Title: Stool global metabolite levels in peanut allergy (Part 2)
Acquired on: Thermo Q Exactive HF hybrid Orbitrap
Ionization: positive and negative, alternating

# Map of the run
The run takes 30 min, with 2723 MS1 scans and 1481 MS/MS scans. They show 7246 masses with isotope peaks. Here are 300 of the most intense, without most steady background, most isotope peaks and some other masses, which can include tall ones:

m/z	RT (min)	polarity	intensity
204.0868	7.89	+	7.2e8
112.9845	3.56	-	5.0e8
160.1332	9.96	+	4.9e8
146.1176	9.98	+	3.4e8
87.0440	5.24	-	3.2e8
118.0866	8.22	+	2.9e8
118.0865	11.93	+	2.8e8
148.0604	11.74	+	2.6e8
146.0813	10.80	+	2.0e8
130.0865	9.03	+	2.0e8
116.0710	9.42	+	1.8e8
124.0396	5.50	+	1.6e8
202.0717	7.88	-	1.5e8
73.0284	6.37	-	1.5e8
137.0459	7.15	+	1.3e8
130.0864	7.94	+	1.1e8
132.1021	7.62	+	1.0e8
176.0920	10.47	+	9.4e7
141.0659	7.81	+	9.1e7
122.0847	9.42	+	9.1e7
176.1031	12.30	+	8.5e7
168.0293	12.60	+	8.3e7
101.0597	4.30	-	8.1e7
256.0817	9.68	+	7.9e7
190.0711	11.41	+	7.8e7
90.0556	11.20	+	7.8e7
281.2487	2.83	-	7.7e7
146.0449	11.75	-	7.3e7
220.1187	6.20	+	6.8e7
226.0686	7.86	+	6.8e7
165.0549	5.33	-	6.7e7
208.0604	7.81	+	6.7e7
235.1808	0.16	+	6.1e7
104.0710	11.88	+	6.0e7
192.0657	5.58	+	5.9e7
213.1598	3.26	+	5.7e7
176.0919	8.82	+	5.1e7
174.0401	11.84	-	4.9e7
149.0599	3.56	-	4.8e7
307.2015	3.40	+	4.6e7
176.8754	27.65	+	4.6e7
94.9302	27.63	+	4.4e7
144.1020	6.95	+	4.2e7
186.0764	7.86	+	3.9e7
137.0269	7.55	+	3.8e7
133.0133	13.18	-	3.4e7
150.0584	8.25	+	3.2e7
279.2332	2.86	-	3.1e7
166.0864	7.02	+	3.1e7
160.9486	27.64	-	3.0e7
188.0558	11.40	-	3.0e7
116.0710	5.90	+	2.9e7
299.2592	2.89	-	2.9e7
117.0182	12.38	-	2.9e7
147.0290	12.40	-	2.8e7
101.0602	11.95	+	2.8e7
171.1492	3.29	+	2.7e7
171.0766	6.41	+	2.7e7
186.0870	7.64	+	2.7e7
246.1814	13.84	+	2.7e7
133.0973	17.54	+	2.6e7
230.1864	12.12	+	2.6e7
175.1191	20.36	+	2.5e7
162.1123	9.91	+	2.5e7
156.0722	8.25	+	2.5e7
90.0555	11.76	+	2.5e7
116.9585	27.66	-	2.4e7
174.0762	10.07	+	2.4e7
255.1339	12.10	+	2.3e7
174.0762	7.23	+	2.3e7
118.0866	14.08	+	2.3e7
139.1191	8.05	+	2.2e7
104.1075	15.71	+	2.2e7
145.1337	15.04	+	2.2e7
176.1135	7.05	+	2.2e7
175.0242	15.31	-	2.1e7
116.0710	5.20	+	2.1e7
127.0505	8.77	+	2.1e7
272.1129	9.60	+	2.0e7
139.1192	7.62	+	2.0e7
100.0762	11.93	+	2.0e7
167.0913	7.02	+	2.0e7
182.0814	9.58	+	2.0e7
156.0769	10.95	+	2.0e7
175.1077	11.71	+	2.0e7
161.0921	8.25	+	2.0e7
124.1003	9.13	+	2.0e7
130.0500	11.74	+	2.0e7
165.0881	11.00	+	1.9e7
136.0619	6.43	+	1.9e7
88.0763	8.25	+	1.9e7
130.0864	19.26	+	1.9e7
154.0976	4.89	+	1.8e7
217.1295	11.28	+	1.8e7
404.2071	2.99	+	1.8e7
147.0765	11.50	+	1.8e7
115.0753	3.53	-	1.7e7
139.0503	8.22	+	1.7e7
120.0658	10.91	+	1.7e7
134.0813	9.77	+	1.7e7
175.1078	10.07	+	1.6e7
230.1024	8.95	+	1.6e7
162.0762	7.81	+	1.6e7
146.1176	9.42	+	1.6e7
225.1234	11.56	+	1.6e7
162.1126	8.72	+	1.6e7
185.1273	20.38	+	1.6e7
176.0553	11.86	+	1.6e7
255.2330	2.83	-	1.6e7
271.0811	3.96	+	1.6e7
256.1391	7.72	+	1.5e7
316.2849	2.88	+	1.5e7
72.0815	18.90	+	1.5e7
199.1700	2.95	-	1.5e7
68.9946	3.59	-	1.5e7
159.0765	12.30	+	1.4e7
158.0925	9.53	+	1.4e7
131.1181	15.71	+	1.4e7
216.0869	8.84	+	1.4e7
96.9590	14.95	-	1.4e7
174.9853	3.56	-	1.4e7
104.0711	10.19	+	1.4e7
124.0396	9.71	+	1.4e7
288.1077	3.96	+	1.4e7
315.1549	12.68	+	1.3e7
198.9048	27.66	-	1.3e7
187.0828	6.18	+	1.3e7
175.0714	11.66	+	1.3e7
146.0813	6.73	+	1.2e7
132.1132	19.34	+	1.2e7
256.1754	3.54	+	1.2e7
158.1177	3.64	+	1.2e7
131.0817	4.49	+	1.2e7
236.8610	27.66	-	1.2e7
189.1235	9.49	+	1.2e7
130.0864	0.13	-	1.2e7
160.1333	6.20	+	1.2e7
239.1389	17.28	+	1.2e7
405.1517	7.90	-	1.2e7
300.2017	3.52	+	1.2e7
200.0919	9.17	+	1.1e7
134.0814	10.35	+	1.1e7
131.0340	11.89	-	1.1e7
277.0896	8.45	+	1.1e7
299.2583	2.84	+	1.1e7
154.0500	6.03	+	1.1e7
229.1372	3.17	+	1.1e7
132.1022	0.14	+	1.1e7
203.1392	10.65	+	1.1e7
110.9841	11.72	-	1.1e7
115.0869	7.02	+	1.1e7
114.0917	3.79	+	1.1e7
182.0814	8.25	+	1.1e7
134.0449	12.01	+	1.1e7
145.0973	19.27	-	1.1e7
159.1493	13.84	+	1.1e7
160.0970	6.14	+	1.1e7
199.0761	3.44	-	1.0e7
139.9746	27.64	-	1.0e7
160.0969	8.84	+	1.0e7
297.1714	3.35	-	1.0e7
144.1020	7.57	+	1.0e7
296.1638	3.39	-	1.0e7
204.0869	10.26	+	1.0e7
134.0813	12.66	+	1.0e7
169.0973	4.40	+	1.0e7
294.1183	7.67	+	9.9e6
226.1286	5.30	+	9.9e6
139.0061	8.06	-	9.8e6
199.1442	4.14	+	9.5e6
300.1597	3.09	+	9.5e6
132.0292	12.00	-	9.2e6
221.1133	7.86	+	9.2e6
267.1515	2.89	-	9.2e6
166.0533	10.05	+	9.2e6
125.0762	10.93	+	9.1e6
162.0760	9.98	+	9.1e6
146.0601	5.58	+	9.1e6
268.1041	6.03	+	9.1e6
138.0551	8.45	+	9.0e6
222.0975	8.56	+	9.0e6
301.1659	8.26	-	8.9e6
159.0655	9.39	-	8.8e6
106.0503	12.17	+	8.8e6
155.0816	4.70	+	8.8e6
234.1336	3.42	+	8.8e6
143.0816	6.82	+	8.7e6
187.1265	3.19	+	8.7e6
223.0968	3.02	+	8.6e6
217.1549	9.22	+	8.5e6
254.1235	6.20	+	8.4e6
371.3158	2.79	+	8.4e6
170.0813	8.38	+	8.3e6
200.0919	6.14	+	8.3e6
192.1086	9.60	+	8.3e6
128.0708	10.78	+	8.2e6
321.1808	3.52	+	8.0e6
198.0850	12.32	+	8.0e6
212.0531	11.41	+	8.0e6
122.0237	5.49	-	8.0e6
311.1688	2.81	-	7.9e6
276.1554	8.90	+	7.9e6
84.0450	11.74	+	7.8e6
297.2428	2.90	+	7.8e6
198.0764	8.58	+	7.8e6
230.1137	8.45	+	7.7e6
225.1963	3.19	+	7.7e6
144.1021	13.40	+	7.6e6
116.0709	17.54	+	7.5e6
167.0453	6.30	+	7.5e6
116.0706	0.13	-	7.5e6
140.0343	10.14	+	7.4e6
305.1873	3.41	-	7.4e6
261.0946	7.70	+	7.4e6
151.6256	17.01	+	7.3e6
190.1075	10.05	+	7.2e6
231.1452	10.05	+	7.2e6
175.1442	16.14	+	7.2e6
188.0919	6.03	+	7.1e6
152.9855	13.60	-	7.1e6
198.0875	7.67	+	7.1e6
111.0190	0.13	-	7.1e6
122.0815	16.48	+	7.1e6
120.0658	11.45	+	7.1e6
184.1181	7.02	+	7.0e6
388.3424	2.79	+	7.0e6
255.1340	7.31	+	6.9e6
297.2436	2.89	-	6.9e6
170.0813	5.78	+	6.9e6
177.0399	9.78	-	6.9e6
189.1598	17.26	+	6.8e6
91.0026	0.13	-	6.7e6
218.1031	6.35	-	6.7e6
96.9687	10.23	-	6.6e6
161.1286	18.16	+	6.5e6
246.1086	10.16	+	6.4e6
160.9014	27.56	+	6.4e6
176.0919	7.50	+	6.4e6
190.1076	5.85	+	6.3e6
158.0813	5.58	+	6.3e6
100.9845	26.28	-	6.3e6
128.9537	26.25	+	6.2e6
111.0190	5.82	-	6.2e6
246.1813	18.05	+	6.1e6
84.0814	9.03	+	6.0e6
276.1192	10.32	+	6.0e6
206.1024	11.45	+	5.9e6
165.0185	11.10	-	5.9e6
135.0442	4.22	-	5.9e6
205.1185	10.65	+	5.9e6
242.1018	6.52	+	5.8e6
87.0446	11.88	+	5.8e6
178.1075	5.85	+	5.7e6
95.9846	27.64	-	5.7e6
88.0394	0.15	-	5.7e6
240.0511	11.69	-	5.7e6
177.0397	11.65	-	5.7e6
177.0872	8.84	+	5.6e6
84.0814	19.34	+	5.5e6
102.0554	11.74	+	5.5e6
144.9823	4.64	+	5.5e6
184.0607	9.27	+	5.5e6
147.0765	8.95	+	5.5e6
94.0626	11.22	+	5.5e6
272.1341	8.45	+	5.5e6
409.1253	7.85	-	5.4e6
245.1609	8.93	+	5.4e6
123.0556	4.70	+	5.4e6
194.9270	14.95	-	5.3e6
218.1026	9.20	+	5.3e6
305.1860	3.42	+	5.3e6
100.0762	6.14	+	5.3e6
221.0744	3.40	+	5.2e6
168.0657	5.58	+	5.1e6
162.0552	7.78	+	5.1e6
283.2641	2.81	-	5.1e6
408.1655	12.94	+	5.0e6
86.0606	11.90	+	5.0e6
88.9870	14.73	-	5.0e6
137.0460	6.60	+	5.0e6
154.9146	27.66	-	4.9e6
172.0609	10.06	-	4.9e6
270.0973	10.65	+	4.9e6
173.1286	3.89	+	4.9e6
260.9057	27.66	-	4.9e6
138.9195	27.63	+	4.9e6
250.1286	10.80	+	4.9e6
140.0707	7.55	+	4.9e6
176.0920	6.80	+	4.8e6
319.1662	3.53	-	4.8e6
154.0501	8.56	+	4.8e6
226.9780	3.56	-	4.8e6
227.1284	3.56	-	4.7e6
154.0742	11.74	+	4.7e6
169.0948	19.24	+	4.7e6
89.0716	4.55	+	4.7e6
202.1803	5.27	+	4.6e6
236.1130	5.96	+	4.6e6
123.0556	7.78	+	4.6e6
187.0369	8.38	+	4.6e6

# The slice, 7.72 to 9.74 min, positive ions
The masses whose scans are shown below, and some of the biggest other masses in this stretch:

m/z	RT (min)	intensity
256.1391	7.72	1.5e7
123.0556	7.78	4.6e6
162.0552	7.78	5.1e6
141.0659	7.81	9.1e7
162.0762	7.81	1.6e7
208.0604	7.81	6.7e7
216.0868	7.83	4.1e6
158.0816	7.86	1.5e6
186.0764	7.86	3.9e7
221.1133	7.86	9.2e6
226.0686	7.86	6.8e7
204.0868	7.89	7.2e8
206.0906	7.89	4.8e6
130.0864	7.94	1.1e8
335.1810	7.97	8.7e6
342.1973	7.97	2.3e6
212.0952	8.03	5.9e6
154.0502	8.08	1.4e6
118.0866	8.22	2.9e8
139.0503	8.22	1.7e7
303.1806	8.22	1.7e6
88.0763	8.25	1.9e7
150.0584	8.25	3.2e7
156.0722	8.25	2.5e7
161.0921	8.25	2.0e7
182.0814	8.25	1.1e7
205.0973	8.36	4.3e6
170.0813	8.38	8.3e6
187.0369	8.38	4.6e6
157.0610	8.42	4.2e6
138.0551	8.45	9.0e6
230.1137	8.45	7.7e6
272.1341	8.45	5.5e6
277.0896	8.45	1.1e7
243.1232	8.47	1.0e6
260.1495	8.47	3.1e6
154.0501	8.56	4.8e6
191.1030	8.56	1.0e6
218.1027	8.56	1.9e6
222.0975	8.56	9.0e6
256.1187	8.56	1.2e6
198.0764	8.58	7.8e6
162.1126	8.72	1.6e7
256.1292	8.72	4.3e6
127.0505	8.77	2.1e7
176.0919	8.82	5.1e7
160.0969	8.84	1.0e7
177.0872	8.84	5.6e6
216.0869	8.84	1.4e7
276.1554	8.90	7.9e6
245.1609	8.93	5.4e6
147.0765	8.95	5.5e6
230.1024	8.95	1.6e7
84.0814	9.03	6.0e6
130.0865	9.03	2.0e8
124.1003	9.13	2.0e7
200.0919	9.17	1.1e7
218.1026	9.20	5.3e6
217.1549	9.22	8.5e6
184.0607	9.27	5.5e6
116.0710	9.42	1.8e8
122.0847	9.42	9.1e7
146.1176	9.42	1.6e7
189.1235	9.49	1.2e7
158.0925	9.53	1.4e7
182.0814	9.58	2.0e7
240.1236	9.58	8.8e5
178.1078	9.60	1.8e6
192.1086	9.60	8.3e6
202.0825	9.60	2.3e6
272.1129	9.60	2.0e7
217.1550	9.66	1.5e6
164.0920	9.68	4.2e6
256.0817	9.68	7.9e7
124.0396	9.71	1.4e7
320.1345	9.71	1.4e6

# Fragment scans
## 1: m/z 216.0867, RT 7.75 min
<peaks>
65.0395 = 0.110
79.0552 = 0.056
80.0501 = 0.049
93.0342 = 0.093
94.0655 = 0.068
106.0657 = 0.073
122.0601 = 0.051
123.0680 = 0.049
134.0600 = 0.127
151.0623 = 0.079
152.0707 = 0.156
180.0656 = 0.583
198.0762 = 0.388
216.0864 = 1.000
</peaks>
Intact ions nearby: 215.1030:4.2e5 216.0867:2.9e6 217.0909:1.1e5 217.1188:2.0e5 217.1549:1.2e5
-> Ion C9H14NO5+, likely [M+H]+ of C9H13NO5; structure open. Confidence 0.84.
Chance of each structure for C9H13NO5 [M+H]+: 2,4,5,6-tetrakis(hydroxymethyl)pyridin-3-ol, OCc1nc(CO)c(CO)c(CO)c1O (0.13) | OCc1cnc(CO)c(O)c1C(O)CO (in silico) (0.09) | Cc1ncc(CO)c(C(O)C(O)O)c1O (in silico) (0.05) | none of these (0.73)
Peaks: 65.0395 C5H5+ | 79.0552 C6H7+ | 80.0501 C5H6N+ | 93.0342 C6H5O+ | 94.0655 C6H8N+ | 106.0657 C7H8N+ | 122.0601 C7H8NO+ loss of C2H6O4 | 134.0600 C8H8NO+ | 151.0623 C8H9NO2+• | 152.0707 C8H10NO2+ loss of CH2O2 + H2O | 180.0656 C9H10NO3+ loss of 2 H2O | 198.0762 C9H12NO4+ loss of H2O | 216.0864 C9H14NO5+ (precursor)

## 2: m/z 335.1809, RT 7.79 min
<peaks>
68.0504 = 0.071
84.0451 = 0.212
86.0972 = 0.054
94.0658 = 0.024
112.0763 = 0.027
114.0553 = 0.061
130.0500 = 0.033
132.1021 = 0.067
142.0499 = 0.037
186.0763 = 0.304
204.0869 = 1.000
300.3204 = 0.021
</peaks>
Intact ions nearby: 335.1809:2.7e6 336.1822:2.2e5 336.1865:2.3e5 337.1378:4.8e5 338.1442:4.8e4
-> Candidate ion formulas, none certain: C14H27N2O7+ 0.59. Top candidate: [M+H]+ of C14H26N2O7. Assuming C14H27N2O7+: fragments: 204.0869 C8H14NO5+, 186.0763 C8H12NO4+, 132.1021 C6H14NO2+, 114.0553 C5H8NO2+, 86.0972 C5H12N+, 84.0451 C4H6NO+, 68.0504 C4H6N+.

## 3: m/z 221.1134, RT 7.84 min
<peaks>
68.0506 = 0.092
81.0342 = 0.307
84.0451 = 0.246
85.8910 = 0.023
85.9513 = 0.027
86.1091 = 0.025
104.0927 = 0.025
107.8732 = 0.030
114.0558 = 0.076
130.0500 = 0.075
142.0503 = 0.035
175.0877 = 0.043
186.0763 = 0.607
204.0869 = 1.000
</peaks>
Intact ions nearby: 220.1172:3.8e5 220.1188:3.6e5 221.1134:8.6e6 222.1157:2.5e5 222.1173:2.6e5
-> Ion formula C8H17N2O5+; adduct and structure open. Confidence 0.97.
Peaks: 68.0506 C4H6N+ | 81.0342 C5H5O+ | 84.0451 C4H6NO+ | 114.0558 C5H8NO2+ | 130.0500 C5H8NO3+ loss of C3H9NO2 | 186.0763 C8H12NO4+ loss of H2O + NH3 | 204.0869 C8H14NO5+ loss of NH3

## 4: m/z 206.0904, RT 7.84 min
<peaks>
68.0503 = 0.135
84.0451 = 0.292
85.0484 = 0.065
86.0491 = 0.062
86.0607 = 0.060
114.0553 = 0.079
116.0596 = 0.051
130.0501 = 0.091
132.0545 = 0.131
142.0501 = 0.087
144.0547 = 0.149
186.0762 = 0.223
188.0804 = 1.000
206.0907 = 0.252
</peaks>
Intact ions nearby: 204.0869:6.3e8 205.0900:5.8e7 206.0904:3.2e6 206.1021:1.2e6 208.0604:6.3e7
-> Candidate ion formulas, none certain: C8H13N3NaO2+ 0.15. Precursor loses H2O to 188.0804. Low-mass fragments fit 130.0501 C5H8NO3+, 114.0553 C5H8NO2+, 86.0607 C4H8NO+, 84.0451 C4H6NO+.

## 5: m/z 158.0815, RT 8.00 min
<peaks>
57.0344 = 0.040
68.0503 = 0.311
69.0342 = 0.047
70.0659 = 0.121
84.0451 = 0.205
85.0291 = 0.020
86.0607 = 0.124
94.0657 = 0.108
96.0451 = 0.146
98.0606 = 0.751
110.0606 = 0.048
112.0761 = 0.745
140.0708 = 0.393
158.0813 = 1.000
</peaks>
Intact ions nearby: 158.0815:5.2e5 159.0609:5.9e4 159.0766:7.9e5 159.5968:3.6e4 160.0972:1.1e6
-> Tentative composition C7H12NO3+. Another ion of the same compound would help confirm this. Confidence 0.64.
Peaks: 57.0344 C3H5O+ | 68.0503 C4H6N+ loss of C3H6O3 | 69.0342 C4H5O+ loss of C3H7NO2 | 70.0659 C4H8N+ loss of C3H4O3 | 84.0451 C4H6NO+ loss of C3H6O2 | 86.0607 C4H8NO+ loss of C3H4O2 | 94.0657 C6H8N+ loss of CH2O2 + H2O | 96.0451 C5H6NO+ loss of C2H6O2 | 98.0606 C5H8NO+ loss of C2H4O2 | 110.0606 C6H8NO+ loss of CH4O2 | 112.0761 C6H10NO+ loss of CH2O2 | 140.0708 C7H10NO2+ loss of H2O | 158.0813 C7H12NO3+ (precursor)

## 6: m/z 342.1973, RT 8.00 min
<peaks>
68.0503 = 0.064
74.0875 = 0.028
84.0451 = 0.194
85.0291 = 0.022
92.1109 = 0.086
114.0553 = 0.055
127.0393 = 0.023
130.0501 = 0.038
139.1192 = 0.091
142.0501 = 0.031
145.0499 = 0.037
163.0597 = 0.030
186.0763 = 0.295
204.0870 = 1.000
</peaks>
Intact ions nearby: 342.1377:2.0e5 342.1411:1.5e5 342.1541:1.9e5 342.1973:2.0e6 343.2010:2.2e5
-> Low-mass fragments fit 114.0553 C5H8NO2+, 84.0451 C4H6NO+.

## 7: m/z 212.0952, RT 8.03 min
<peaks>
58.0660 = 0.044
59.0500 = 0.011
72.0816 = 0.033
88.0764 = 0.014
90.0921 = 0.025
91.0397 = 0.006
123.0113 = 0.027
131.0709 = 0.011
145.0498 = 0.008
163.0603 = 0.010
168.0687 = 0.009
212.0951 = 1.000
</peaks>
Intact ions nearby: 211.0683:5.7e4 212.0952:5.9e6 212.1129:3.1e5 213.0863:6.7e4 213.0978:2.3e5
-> Ion formula C7H18NO4S+; adduct and structure open. Confidence 1.00.
Peaks: 58.0660 C3H8N+ | 59.0500 C3H7O+ | 72.0816 C4H10N+ | 88.0764 C4H10NO+ | 90.0921 C4H12NO+ | 91.0397 C3H7O3+ | 123.0113 C3H7O3S+ loss of C4H11NO | 131.0709 C6H11O3+ | 168.0687 C5H14NO3S+ loss of C2H4O | 212.0951 C7H18NO4S+ (precursor)

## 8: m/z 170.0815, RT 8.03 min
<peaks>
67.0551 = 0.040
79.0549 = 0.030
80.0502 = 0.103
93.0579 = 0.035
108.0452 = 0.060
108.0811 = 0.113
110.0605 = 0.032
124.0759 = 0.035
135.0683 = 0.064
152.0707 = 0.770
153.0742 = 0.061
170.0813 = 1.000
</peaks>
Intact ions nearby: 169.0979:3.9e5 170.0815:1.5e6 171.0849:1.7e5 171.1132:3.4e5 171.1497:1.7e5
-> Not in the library, but it fragments like 5-acetyl-2,6-dimethyl-2,3-dihydro-1H-pyridin-4-one (CC(=O)C1=C(C)NC(C)CC1=O) offset by +1.9793 = +O -CH2. So [M+H]+ of C8H11NO3. Treat the relationship as a lead only.
Peaks: 79.0549 C6H7+ loss of C2H5NO3 | 80.0502 C5H6N+ loss of C3H6O3 | 108.0452 C6H6NO+ loss of C2H6O2 | 108.0811 C7H10N+ loss of CH2O3 | 110.0605 C6H8NO+ loss of C2H4O2 | 124.0759 C7H10NO+ loss of CH2O2 | 152.0707 C8H10NO2+ loss of H2O | 170.0813 C8H12NO3+ (precursor)

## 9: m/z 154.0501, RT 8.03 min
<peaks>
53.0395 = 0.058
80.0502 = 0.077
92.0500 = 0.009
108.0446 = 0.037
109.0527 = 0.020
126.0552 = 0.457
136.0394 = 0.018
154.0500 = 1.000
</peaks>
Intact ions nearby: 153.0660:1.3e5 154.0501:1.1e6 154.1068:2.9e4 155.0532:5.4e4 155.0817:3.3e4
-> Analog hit: Isonicotinic acid | O=C(O)c1ccncc1 | [M+H]+ | delta +30.0106 | +CH2O. That gives C7H7NO3 ([M+H]+). Treat the relationship as a lead only.
Peaks: 53.0395 C4H5+ | 80.0502 C5H6N+ loss of C2H2O3 | 108.0446 C6H6NO+ loss of CH2O2 | 126.0552 C6H8NO2+ loss of CO | 154.0500 C7H8NO3+ (precursor)

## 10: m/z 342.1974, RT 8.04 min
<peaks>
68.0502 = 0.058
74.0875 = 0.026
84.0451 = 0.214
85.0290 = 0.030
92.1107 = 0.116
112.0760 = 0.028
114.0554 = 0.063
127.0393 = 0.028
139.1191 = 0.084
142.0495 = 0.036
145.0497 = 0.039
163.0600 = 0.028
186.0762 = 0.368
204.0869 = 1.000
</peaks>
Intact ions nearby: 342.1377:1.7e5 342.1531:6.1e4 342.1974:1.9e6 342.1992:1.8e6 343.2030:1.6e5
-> Low-mass fragments fit 114.0554 C5H8NO2+, 84.0451 C4H6NO+. The spectrum may be mixed.

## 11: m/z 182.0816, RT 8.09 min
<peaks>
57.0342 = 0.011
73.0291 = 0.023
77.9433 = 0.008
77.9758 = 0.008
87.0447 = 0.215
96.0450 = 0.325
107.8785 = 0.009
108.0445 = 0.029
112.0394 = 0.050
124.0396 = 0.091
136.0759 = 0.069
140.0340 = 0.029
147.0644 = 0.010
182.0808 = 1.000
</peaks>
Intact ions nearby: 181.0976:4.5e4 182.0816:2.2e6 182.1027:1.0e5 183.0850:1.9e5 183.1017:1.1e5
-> Ion formula C9H12NO3+; adduct and structure open. Confidence 0.99.
Peaks: 73.0291 C3H5O2+ | 87.0447 C4H7O2+ loss of C5H5NO | 96.0450 C5H6NO+ loss of C4H6O2 | 108.0445 C6H6NO+ loss of C3H6O2 | 112.0394 C5H6NO2+ loss of C4H6O | 124.0396 C6H6NO2+ loss of C3H6O | 136.0759 C8H10NO+ loss of CH2O2 | 140.0340 C6H6NO3+ loss of C3H6 | 182.0808 C9H12NO3+ (precursor)

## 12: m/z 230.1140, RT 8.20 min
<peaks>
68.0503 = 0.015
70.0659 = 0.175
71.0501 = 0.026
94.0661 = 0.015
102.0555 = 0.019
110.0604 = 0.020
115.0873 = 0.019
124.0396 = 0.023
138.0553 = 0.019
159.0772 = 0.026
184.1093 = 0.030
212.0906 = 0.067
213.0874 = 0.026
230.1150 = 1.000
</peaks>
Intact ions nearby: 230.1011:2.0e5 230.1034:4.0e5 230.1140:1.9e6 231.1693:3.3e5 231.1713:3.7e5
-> Tentative composition C9H16N3O4+. Confidence 0.89.
Chance of each structure for C9H15N3O4 [M+H]+: CC(NC(=O)C1C(O)CC(=N)N1C)C(=O)O (in silico) (0.08) | prolylasparagine, NC(=O)CC(NC(=O)C1CCCN1)C(=O)O (0.03) | none of these (0.89)
Peaks: 68.0503 C4H6N+ | 70.0659 C4H8N+ | 71.0501 C4H7O+ | 94.0661 C6H8N+ | 102.0555 C4H8NO2+ | 110.0604 C6H8NO+ | 115.0873 C5H11N2O+ | 124.0396 C6H6NO2+ | 138.0553 C7H8NO2+ loss of C2H8N2O2 | 159.0772 C6H11N2O3+ loss of C3H5NO | 184.1093 C8H14N3O2+ loss of CH2O2 | 213.0874 C9H13N2O4+ loss of NH3 | 230.1150 C9H16N3O4+ (precursor)

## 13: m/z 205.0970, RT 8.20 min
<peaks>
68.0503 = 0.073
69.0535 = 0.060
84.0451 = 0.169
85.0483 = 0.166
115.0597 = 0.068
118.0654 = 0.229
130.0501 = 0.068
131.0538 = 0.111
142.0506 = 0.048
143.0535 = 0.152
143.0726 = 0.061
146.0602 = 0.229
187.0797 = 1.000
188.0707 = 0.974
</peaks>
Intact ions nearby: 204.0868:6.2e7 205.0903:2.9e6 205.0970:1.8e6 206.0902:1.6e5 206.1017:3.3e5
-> Ion formula C11H13N2O2+; adduct and structure open. Confidence 1.00. The spectrum may be mixed.
Peaks: 68.0503 C4H6N+ | 84.0451 C4H6NO+ | 118.0654 C8H8N+ loss of C3H5NO2 | 146.0602 C9H8NO+ loss of C2H5NO | 188.0707 C11H10NO2+ loss of NH3

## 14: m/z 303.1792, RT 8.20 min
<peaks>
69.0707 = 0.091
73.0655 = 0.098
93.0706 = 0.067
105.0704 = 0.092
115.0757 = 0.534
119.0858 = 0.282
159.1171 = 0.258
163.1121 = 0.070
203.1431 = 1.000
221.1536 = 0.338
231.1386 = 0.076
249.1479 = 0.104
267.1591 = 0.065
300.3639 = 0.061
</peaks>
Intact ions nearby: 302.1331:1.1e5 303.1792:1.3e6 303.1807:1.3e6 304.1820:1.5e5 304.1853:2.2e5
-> Ion C15H27O6+, likely [M+H]+ of C15H26O6; structure open. Confidence 0.73. The spectrum may be mixed.
Peaks: 69.0707 C5H9+ | 73.0655 C4H9O+ | 93.0706 C7H9+ | 105.0704 C8H9+ | 115.0757 C6H11O2+ | 119.0858 C9H11+ | 159.1171 C12H15+ | 163.1121 C11H15O+ | 203.1431 C14H19O+ | 221.1536 C14H21O2+ | 231.1386 C15H19O2+ | 267.1591 C15H23O4+ loss of 2 H2O

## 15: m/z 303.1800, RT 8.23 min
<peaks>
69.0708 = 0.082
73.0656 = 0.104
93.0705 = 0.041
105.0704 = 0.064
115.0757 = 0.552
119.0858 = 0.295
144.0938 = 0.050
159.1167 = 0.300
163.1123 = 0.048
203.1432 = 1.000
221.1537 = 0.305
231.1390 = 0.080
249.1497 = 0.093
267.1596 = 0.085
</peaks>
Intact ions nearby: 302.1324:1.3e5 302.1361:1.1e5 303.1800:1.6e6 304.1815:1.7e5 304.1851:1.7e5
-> Ion C15H27O6+, likely [M+H]+ of C15H26O6; structure open. Confidence 0.73.
Peaks: 69.0708 C5H9+ | 73.0656 C4H9O+ | 93.0705 C7H9+ | 105.0704 C8H9+ | 115.0757 C6H11O2+ | 119.0858 C9H11+ | 159.1167 C12H15+ | 163.1123 C11H15O+ | 203.1432 C14H19O+ | 221.1537 C14H21O2+ | 231.1390 C15H19O2+ | 249.1497 C15H21O3+ loss of 3 H2O | 267.1596 C15H23O4+ loss of 2 H2O

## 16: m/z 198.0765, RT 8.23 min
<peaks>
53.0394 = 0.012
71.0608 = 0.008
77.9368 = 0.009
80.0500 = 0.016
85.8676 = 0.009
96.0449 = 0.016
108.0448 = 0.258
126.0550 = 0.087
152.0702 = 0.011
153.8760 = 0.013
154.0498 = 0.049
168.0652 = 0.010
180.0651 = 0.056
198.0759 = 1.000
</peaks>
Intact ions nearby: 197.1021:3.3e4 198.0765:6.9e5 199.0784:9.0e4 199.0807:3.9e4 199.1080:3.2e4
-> Ion formula C9H12NO4+; adduct and structure open. Confidence 0.99.
Chance of each structure for C9H11NO4 [M+H]+: 2-hydroxyethyl 5-amino-2-hydroxybenzoate, Nc1ccc(O)c(C(=O)OCCO)c1 (0.07) | alapyridaine, CC(C(=O)[O-])[n+]1cc(O)ccc1CO (0.03) | none of these (0.90)
Peaks: 53.0394 C4H5+ | 80.0500 C5H6N+ | 96.0449 C5H6NO+ | 108.0448 C6H6NO+ loss of C3H6O3 | 126.0550 C6H8NO2+ loss of C3H4O2 | 152.0702 C8H10NO2+ loss of CH2O2 | 154.0498 C7H8NO3+ loss of C2H4O | 180.0651 C9H10NO3+ loss of H2O | 198.0759 C9H12NO4+ (precursor)

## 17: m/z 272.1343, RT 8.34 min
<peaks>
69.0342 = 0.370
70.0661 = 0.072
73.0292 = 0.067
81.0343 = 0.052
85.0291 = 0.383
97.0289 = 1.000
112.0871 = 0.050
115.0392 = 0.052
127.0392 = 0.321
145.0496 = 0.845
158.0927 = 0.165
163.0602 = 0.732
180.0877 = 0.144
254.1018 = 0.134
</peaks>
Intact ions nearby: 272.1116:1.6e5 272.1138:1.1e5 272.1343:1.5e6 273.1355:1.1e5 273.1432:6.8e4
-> Ion C9H22NO8+, likely [M+NH4]+ of C9H18O8; structure open. Confidence 0.93.
Chance of each structure for C9H18O8 [M+NH4]+: OCC(O)COC1OC(CO)C(O)C(O)C1O (0.23) | 2-(alpha-galactosyl)glycerol, OCC(CO)OC1OC(CO)C(O)C(O)C1O (0.16) | [(2R,3R,4R,5S)-1,2,3,4,5,6-hexahydroxyhexyl] propanoate, CCC(=O)OC(O)C(O)C(O)C(O)C(O)CO (0.05) | 1-O-glyceryl beta-galactofuranoside, OCC(O)COC1OC(C(O)CO)C(O)C1O (0.03) | none of these (0.53)
Peaks: 69.0342 C4H5O+ | 73.0292 C3H5O2+ | 81.0343 C5H5O+ | 85.0291 C4H5O2+ | 97.0289 C5H5O2+ | 115.0392 C5H7O3+ | 127.0392 C6H7O3+ | 145.0496 C6H9O4+ | 163.0602 C6H11O5+ | 180.0877 C6H14NO5+ loss of C3H8O3

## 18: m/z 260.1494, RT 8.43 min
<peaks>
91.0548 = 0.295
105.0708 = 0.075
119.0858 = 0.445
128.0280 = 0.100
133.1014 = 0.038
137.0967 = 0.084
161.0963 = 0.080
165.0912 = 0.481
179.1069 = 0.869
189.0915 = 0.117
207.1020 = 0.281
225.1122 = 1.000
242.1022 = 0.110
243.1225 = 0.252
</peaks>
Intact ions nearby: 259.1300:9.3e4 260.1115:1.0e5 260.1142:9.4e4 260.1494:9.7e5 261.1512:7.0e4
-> Ion formula C12H22NO5+; adduct and structure open. Confidence 1.00.
Peaks: 91.0548 C7H7+ | 105.0708 C8H9+ | 119.0858 C9H11+ | 137.0967 C9H13O+ | 161.0963 C11H13O+ | 165.0912 C10H13O2+ | 179.1069 C11H15O2+ | 189.0915 C12H13O2+ | 207.1020 C12H15O3+ loss of 2 H2O + NH3 | 225.1122 C12H17O4+ loss of H2O + NH3 | 243.1225 C12H19O5+ loss of NH3

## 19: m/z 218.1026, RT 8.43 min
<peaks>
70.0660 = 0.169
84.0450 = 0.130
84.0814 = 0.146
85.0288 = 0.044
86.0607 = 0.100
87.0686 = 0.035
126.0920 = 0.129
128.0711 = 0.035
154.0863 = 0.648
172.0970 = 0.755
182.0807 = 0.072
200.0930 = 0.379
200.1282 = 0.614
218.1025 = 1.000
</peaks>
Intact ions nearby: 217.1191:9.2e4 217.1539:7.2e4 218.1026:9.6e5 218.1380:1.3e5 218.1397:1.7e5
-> Ion C9H16NO5+, likely [M+H]+ of C9H15NO5; structure open. Confidence 0.97. Class: Carboxylic acids and derivatives.
Peaks: 70.0660 C4H8N+ | 84.0450 C4H6NO+ | 84.0814 C5H10N+ | 85.0288 C4H5O2+ | 86.0607 C4H8NO+ | 126.0920 C7H12NO+ loss of C2H4O4 | 128.0711 C6H10NO2+ loss of C3H6O3 | 154.0863 C8H12NO2+ loss of CH2O2 + H2O | 172.0970 C8H14NO3+ loss of CH2O2 | 182.0807 C9H12NO3+ loss of 2 H2O | 200.0930 C9H14NO4+ loss of H2O | 218.1025 C9H16NO5+ (precursor)

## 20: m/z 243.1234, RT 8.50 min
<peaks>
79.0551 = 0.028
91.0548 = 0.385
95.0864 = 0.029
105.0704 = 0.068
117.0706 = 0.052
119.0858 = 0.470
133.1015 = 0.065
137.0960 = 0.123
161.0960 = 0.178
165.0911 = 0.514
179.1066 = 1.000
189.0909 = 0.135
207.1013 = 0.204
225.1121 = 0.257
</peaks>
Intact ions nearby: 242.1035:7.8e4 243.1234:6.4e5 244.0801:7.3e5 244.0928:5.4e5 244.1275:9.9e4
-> Elutes with scan 18, whose fragments include this mass, so it may be a piece formed before the scan. From this scan alone: Ion C12H19O5+, likely [M+H]+ of C12H18O5; structure open. Confidence 0.88.
Peaks: 91.0548 C7H7+ | 105.0704 C8H9+ | 117.0706 C9H9+ | 119.0858 C9H11+ | 133.1015 C10H13+ | 137.0960 C9H13O+ | 161.0960 C11H13O+ | 165.0911 C10H13O2+ loss of C2H6O3 | 179.1066 C11H15O2+ loss of CH2O2 + H2O | 189.0909 C12H13O2+ loss of 3 H2O | 207.1013 C12H15O3+ loss of 2 H2O | 225.1121 C12H17O4+ loss of H2O

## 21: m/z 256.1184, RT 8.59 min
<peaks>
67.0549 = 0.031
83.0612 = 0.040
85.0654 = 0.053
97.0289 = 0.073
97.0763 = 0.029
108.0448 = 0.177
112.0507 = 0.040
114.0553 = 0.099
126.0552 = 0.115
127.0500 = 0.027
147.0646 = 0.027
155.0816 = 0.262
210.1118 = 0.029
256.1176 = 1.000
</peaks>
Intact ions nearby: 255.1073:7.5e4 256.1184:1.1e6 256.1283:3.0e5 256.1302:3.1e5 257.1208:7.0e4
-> Tentative composition C12H18NO5+. This spectrum alone may not be enough to confirm it. Confidence 0.63.
Peaks: 67.0549 C5H7+ | 85.0654 C5H9O+ | 97.0289 C5H5O2+ | 108.0448 C6H6NO+ | 114.0553 C5H8NO2+ | 126.0552 C6H8NO2+ | 147.0646 C6H11O4+ | 256.1176 C12H18NO5+ (precursor)

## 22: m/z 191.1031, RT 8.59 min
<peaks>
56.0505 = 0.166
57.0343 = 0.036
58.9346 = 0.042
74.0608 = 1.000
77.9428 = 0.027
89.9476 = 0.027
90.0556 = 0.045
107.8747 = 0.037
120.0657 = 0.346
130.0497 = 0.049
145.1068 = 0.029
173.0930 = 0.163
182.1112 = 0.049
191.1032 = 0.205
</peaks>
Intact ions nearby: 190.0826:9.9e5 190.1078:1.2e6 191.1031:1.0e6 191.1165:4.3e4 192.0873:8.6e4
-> Ion C7H15N2O4+, likely [M+H]+ of C7H14N2O4; structure open. Confidence 0.96. Class: Carboxylic acids and derivatives.
Chance of each structure for C7H14N2O4 [M+H]+: alanyl-threonine, CC(N)C(=O)NC(C(=O)O)C(C)O (0.10) | H-thr-ala-oh, CC(NC(=O)C(N)C(C)O)C(=O)O (0.08) | none of these (0.82)
Peaks: 56.0505 C3H6N+ | 74.0608 C3H8NO+ | 90.0556 C3H8NO2+ | 120.0657 C4H10NO3+ loss of C3H5NO | 130.0497 C5H8NO3+ loss of C2H7NO | 173.0930 C7H13N2O3+ loss of H2O | 191.1032 C7H15N2O4+ (precursor)

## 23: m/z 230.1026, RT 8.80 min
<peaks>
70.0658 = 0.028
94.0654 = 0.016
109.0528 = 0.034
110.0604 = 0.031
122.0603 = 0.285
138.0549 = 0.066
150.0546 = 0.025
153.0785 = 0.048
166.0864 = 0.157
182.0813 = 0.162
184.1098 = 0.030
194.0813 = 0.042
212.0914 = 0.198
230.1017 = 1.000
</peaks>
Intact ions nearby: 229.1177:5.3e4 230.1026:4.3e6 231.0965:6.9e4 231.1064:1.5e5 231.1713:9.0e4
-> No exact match. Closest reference: a known compound, OCC(O)CNc1ccc(O)cc1 ([M+H]+ 184.0968), shifted by +46.0055 (+CH2O2). So [M+H]+ of C10H15NO5. The link is tentative.
Peaks: 109.0528 C6H7NO+• | 110.0604 C6H8NO+ | 122.0603 C7H8NO+ | 138.0549 C7H8NO2+ loss of C3H8O3 | 166.0864 C9H12NO2+ loss of CH2O2 + H2O | 182.0813 C9H12NO3+ loss of CH4O2 | 194.0813 C10H12NO3+ loss of 2 H2O | 212.0914 C10H14NO4+ loss of H2O | 230.1017 C10H16NO5+ (precursor)

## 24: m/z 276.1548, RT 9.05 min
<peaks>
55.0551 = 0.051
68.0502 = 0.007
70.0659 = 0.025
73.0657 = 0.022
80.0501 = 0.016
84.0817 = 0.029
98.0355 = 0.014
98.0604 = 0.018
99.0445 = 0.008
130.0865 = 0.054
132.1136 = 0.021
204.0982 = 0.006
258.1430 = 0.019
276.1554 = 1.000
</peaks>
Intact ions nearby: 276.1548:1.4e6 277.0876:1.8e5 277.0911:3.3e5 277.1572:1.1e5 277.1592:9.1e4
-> Low-mass fragments fit 132.1136 C5H14N3O+, 130.0865 C6H12NO2+, 99.0445 C5H7O2+, 98.0604 C5H8NO+, 98.0355 C3H4N3O+, 80.0501 C5H6N+.

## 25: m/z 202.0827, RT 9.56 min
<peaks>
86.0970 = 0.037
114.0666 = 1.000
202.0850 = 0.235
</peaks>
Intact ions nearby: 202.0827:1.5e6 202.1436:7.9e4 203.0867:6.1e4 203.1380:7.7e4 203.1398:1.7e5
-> Ion formula C7H12N3O4+; adduct and structure open. Confidence 1.00.
Peaks: 114.0666 C4H8N3O+ loss of C3H4O3 | 202.0850 C7H12N3O4+ (precursor)

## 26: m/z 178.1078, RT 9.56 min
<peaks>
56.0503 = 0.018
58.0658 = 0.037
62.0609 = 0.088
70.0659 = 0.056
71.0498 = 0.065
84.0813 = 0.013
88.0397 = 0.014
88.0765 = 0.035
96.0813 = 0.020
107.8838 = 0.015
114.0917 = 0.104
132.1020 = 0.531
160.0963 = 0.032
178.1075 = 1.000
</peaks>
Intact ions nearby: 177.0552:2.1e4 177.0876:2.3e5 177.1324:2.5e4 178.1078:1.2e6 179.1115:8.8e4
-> Ion C7H16NO4+, likely [M+H]+ of C7H15NO4; structure open. Confidence 0.99. Class: Carboxylic acids and derivatives.
Peaks: 58.0658 C3H8N+ | 62.0609 C2H8NO+ | 70.0659 C4H8N+ | 71.0498 C4H7O+ | 88.0765 C4H10NO+ loss of C3H6O3 | 114.0917 C6H12NO+ loss of CH2O2 + H2O | 132.1020 C6H14NO2+ loss of CH2O2 | 160.0963 C7H14NO3+ loss of H2O | 178.1075 C7H16NO4+ (precursor)

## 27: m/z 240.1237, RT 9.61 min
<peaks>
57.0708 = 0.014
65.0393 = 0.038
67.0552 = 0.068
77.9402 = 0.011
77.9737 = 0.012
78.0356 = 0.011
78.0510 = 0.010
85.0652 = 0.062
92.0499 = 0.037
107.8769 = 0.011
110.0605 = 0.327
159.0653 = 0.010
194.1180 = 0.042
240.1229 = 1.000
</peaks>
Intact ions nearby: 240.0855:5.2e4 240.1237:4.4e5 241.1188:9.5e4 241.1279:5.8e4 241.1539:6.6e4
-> Tentative composition C12H18NO4+. Confidence 0.75.
Peaks: 57.0708 C4H9+ | 65.0393 C5H5+ | 67.0552 C5H7+ | 85.0652 C5H9O+ | 92.0499 C6H6N+ | 110.0605 C6H8NO+ | 194.1180 C11H16NO2+ loss of CH2O2 | 240.1229 C12H18NO4+ (precursor)

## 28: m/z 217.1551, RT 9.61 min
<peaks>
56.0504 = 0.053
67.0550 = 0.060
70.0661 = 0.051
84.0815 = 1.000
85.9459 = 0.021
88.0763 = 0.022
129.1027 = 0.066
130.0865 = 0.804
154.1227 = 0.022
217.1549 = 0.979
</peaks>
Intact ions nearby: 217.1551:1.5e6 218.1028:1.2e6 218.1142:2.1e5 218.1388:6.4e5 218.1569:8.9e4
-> Ion C10H21N2O3+, likely [M+H]+ of C10H20N2O3; structure open. Confidence 0.95. Class: Carboxylic acids and derivatives.
Chance of each structure for C10H20N2O3 [M+H]+: 2-amino-6-morpholin-4-ylhexanoic acid, NC(CCCCN1CCOCC1)C(=O)O (0.06) | NC(CCCCNCCCC=O)C(=O)O (in silico) (0.04) | none of these (0.90)
Peaks: 56.0504 C3H6N+ | 67.0550 C5H7+ | 70.0661 C4H8N+ | 84.0815 C5H10N+ | 129.1027 C6H13N2O+ loss of C4H8O2 | 130.0865 C6H12NO2+ loss of C4H9NO | 217.1549 C10H21N2O3+ (precursor)

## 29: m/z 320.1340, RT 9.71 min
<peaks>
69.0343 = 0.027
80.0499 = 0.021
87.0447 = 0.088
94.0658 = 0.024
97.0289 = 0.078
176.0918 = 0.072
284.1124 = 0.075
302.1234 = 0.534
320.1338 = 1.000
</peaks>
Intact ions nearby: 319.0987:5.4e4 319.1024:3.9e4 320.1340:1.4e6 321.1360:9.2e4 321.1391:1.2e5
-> Best formula C13H21NO8 as [M+H]+; not identified further.
Peaks: 69.0343 C4H5O+ | 87.0447 C4H7O2+ | 94.0658 C6H8N+ | 97.0289 C5H5O2+ | 176.0918 C7H14NO4+ | 302.1234 C13H20NO7+ loss of H2O | 320.1338 C13H22NO8+ (precursor)

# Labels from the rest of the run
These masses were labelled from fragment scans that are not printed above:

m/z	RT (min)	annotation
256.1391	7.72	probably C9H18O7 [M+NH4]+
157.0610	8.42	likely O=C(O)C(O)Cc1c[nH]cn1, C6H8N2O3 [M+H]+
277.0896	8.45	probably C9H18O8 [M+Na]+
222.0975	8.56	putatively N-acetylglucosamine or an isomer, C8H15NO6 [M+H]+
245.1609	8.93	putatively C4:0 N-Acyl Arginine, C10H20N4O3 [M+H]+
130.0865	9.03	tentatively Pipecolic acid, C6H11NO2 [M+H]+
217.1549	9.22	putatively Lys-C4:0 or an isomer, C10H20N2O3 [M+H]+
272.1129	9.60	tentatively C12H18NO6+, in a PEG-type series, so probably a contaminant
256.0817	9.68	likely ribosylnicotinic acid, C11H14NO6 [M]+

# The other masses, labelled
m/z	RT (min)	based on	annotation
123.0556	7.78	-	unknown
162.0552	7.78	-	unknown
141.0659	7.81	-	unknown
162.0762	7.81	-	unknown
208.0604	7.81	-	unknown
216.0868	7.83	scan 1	probably C9H13NO5 [M+H]+
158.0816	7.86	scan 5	tentatively C7H12NO3+
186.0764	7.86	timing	probably [M+H-H2O]+ of the molecule that gives 221.1133 (C8H13NO5)
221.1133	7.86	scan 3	C8H17N2O5+, which with 204.0868, 226.0686 and 186.0764 fits [M+NH4]+ of C8H13NO5
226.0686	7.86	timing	probably [M+Na]+ of the molecule that gives 221.1133 (C8H13NO5)
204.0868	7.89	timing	probably [M+H]+ of the molecule that gives 221.1133 (C8H13NO5)
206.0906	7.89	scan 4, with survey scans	probably an isotope peak of 204.0868
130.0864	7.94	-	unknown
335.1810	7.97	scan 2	unknown
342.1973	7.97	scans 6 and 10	unknown
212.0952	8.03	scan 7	C7H18NO4S+
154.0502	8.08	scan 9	probably C7H7NO3 [M+H]+
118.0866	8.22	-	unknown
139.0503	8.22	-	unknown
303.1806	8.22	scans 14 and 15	probably C15H26O6 [M+H]+ (the spectrum may be mixed)
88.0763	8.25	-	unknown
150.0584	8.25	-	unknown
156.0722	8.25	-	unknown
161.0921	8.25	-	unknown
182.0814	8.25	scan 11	C9H12NO3+
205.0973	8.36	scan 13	C11H13N2O2+ (the spectrum may be mixed)
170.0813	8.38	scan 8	probably C8H11NO3 [M+H]+
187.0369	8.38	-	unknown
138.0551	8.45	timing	probably an in-source fragment of the molecule that gives 230.1137 (tentatively C9H16N3O4+)
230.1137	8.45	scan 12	tentatively C9H16N3O4+
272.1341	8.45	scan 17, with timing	probably [M+NH4]+ of the molecule that gives 277.0896 (C9H18O8)
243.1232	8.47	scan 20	probably C12H18O5 [M+H]+
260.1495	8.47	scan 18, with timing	probably [M+NH4]+ of the molecule that gives 243.1232 (C12H18O5)
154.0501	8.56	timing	probably an in-source fragment of the molecule that gives 198.0764 (C9H12NO4+)
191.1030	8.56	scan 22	probably C7H14N2O4 [M+H]+
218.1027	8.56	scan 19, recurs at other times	probably C9H15NO5 [M+H]+ (perhaps background, or a peak's tail)
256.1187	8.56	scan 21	tentatively C12H18NO5+
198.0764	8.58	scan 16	C9H12NO4+
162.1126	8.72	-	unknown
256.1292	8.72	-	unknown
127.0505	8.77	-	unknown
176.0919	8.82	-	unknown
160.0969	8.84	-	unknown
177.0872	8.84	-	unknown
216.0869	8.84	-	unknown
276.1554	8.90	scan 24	unknown
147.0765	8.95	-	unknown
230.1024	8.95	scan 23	probably C10H15NO5 [M+H]+
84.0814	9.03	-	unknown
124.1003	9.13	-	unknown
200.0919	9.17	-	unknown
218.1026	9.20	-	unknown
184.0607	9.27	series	probably an ethoxylated polymer, one of a series 44.026 Da apart in neutral mass
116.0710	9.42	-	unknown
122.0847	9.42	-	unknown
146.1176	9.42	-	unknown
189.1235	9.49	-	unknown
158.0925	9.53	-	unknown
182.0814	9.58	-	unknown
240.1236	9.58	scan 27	tentatively C12H18NO4+
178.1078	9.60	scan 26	probably C7H15NO4 [M+H]+
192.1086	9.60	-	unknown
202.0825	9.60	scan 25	C7H12N3O4+
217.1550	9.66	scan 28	probably C10H20N2O3 [M+H]+
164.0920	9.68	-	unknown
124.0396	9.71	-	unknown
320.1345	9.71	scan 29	probably C13H21NO8 [M+H]+

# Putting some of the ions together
- At 7.86 min, 4 masses probably come from one molecule, C8H13NO5: 221.1133 [M+NH4]+, 204.0868 [M+H]+, 226.0686 [M+Na]+ and 186.0764 [M+H-H2O]+.
- At 8.45 min, 2 masses probably come from one molecule, C9H18O8: 277.0896 [M+Na]+ and 272.1341 [M+NH4]+.
- At 8.47 min, 2 masses probably come from one molecule, C12H18O5: 243.1232 [M+H]+ and 260.1495 [M+NH4]+.